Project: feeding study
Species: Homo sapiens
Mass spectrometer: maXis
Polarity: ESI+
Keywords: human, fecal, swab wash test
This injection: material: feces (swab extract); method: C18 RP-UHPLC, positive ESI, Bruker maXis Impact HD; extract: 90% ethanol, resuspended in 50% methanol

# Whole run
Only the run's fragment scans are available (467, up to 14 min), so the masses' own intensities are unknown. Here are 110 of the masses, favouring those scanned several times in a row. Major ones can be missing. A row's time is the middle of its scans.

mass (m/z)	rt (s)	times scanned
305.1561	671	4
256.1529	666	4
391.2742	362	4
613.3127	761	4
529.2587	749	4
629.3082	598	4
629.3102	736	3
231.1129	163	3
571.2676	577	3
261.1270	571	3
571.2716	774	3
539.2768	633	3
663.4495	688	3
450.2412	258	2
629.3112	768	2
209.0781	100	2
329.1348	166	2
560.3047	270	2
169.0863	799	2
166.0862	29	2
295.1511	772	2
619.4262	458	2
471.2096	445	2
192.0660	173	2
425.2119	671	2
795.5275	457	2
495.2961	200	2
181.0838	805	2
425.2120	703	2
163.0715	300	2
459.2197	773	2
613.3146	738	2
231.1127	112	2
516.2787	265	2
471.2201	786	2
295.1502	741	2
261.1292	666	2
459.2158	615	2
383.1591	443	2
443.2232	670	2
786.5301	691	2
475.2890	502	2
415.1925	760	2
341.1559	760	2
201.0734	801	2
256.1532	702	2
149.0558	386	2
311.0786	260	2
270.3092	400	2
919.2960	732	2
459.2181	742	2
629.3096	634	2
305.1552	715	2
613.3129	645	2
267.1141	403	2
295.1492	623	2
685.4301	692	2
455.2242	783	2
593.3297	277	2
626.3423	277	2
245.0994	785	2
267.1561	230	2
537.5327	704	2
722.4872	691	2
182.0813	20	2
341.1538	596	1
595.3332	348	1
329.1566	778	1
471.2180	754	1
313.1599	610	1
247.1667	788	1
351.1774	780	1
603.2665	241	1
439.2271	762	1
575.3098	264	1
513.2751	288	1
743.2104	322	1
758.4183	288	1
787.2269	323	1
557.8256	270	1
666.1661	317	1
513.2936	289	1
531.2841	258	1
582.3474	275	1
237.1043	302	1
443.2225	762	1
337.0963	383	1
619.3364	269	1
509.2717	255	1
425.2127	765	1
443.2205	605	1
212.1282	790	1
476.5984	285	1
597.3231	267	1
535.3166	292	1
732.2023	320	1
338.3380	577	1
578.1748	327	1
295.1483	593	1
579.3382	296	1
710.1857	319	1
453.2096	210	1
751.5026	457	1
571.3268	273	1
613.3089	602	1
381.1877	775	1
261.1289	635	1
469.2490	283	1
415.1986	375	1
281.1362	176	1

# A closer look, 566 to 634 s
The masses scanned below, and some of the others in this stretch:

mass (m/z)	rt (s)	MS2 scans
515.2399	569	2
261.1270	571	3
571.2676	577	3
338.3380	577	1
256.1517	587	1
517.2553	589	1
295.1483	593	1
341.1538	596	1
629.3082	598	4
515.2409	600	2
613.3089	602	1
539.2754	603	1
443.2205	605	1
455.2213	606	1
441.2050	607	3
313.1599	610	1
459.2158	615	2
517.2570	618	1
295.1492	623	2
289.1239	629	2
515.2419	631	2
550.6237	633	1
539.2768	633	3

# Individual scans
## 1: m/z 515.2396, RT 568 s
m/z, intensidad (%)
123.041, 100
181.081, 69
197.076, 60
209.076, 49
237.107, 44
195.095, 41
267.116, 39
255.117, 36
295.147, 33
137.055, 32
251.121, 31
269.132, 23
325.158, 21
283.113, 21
Unknown.

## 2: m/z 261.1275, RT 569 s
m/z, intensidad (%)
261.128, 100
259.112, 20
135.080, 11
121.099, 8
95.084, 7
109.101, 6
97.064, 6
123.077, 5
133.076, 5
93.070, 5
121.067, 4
The ion is C19H17O+. This scan alone may not settle the call.

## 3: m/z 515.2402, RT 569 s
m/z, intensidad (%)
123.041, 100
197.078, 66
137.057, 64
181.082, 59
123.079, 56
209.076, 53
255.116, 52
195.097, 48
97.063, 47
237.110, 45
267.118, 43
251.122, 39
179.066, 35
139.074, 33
Tentative composition C21H35N6O9+. This spectrum alone may not be enough to confirm it. Confidence 0.56.
Peaks: 251.122: C9H19N2O6+

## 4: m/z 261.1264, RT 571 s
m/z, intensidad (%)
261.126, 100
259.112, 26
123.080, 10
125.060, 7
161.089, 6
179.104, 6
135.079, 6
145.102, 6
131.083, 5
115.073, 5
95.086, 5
The ion is C19H17O+. This scan alone may not settle the call.

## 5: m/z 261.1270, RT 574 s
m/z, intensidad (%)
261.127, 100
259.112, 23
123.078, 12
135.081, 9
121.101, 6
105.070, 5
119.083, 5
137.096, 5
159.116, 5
The ion is C19H17O+. This scan alone may not settle the call.

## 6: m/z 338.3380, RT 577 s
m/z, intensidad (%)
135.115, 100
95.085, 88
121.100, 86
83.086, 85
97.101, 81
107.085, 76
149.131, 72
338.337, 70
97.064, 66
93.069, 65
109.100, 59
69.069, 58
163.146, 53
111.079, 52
By mass alone: 97.101 C7H13+, 83.086 C6H11+, 69.069 C5H9+.

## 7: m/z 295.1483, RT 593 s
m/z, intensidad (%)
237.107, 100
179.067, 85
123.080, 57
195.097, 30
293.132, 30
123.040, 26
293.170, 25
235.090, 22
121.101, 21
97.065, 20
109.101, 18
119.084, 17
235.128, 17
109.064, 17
Tentative composition C14H24NaO5+. This scan alone may not settle the call. Confidence 0.56.
Peaks: 235.128: C12H20NaO3+ (C2H4O2 lost); 179.067: C8H12NaO3+; 121.101: C9H13+; 109.101: C8H13+; 109.064: C7H9O+; 97.065: C6H9O+

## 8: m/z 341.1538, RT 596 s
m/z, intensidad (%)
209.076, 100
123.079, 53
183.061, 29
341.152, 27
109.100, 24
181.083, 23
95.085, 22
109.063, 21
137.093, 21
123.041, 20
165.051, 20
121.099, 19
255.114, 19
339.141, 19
C15H26NaO7+; most likely C15H26O7 as [M+Na]+. No structure assigned. This scan alone may not settle the call. Confidence 0.76.
Peaks: 183.061: C7H12NaO4+; 165.051: C7H10NaO3+; 137.093: C7H14NaO+; 109.063: C5H10NaO+

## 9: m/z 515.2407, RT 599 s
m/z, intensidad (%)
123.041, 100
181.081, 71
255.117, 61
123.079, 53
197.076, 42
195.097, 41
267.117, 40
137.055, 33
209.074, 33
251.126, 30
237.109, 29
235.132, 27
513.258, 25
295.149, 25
Tentative composition C21H35N6O9+. This spectrum alone may not be enough to confirm it. Confidence 0.70.

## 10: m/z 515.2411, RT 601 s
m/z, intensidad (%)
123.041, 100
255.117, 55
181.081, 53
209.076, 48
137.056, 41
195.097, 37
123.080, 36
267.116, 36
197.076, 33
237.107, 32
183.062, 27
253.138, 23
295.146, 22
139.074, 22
Tentative composition C21H35N6O9+. This spectrum alone may not be enough to confirm it. Confidence 0.61.
Peaks: 295.146: C18H19N2O2+

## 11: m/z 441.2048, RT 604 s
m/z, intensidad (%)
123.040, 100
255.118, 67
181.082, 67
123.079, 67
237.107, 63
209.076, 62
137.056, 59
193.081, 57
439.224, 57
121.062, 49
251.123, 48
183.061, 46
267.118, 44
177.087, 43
C20H34NaO9+; most likely C20H34O9 as [M+Na]+. No structure assigned. This scan alone may not settle the call. Confidence 0.77.
Peaks: 251.123: C12H20NaO4+; 183.061: C7H12NaO4+; 177.087: C9H14NaO2+; 121.062: C6H10NaO+

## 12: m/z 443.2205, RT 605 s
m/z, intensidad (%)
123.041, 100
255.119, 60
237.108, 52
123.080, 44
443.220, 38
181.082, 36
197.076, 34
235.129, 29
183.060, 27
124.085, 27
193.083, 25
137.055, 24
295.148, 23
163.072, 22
Unknown.

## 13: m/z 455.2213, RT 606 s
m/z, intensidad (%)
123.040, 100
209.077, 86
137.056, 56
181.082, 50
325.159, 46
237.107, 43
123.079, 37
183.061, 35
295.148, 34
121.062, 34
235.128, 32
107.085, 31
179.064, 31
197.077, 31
C21H36NaO9+; most likely C21H36O9 as [M+Na]+. No structure assigned. This scan alone may not settle the call. Confidence 0.82.
Peaks: 325.159: C15H26NaO6+; 183.061: C7H12NaO4+; 121.062: C6H10NaO+; 107.085: C8H11+

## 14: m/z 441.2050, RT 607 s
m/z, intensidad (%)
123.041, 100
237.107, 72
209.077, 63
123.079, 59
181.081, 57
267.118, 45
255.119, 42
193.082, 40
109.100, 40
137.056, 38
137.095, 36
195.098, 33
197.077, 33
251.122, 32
Tentative composition C20H34NaO9+. This scan alone may not settle the call. Confidence 0.75.
Peaks: 193.082: C9H14NaO3+

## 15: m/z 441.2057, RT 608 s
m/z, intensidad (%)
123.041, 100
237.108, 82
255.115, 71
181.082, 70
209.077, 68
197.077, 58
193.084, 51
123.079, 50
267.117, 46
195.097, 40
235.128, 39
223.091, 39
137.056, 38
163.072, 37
C20H34NaO9+; most likely C20H34O9 as [M+Na]+. No structure assigned. This scan alone may not settle the call. Confidence 0.74.
Peaks: 193.084: C9H14NaO3+; 163.072: C8H12NaO2+

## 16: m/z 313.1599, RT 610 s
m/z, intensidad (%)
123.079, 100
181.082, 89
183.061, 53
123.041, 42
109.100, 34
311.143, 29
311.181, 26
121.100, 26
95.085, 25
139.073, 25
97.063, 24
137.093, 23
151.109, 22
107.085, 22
Tentative composition C14H26NaO6+. Another ion of the same compound would help confirm this. Confidence 0.54.
Peaks: 183.061: C7H12NaO4+; 151.109: C8H16NaO+; 139.073: C6H12NaO2+; 137.093: C7H14NaO+; 97.063: C4H10NaO+; 95.085: C7H11+

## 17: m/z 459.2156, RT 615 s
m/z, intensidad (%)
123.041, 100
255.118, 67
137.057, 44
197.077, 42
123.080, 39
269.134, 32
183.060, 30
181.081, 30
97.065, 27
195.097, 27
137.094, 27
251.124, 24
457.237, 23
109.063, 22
Probably not a sample metabolite as such: magnesium adduct ion, MgC16H38N3O8Cl+. Confidence 0.57.

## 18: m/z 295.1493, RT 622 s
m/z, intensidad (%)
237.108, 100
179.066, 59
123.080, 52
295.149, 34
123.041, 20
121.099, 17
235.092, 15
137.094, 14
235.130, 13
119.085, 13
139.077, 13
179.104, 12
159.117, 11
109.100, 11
Tentative composition C14H24NaO5+. May be an in-source fragment. Confidence 0.50.
Peaks: 295.149: C14H24NaO5+ (precursor); 235.130: C12H20NaO3+ (C2H4O2 lost); 235.092: C11H16NaO4+ (C3H8O lost); 179.104: C9H16NaO2+; 179.066: C8H12NaO3+; 159.117: C12H15+; 139.077: C8H11O2+; 137.094: C7H14NaO+

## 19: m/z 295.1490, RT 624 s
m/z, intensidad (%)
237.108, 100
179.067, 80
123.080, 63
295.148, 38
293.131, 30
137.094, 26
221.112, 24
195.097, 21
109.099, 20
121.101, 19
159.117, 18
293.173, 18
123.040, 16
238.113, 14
Tentative composition C14H24NaO5+. This scan alone may not settle the call. Confidence 0.56.
Peaks: 179.067: C8H12NaO3+; 159.117: C12H15+; 137.094: C7H14NaO+; 121.101: C9H13+

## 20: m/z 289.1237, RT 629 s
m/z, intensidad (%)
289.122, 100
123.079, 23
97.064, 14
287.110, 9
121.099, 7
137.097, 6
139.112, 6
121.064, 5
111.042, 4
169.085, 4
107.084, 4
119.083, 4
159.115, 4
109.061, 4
Losses from the precursor: C6H12O6 to 109.061. Ranked ion formulas (unconfirmed): C11H22NaO7+, score 0.12.

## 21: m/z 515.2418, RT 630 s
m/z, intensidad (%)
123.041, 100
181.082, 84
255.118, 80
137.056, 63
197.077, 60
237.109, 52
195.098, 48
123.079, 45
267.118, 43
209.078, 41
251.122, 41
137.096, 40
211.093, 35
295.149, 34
Tentative composition C21H35N6O9+. This spectrum alone may not be enough to confirm it. Confidence 0.58.
Peaks: 251.122: C9H19N2O6+; 137.096: C9H13O+

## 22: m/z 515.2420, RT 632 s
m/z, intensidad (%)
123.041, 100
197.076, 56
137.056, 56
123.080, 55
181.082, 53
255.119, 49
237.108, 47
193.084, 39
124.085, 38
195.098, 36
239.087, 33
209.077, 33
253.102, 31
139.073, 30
Tentative composition C21H35N6O9+. This spectrum alone may not be enough to confirm it. Confidence 0.64.

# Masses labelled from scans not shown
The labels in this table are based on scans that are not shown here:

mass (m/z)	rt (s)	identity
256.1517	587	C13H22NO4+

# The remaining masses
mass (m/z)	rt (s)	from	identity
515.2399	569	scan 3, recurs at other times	tentatively C21H35N6O9+ (perhaps background, or a peak's tail)
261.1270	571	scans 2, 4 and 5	probably C19H17O+
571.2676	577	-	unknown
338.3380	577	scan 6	unknown
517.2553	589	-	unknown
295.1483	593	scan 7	tentatively C14H24NaO5+
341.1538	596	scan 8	probably C15H26O7 [M+Na]+
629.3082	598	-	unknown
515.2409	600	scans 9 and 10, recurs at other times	tentatively C21H35N6O9+ (perhaps background, or a peak's tail)
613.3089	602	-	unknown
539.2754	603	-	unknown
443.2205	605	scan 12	unknown
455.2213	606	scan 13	probably C21H36O9 [M+Na]+
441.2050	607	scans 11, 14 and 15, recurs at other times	probably C20H34O9 [M+Na]+ (perhaps background, or a peak's tail)
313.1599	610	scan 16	tentatively C14H26NaO6+
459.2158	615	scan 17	probably a magnesium adduct ion
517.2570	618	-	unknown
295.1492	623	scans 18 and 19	tentatively C14H24NaO5+
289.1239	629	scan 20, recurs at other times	unknown (perhaps background, or a peak's tail)
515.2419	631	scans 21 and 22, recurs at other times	tentatively C21H35N6O9+ (perhaps background, or a peak's tail)
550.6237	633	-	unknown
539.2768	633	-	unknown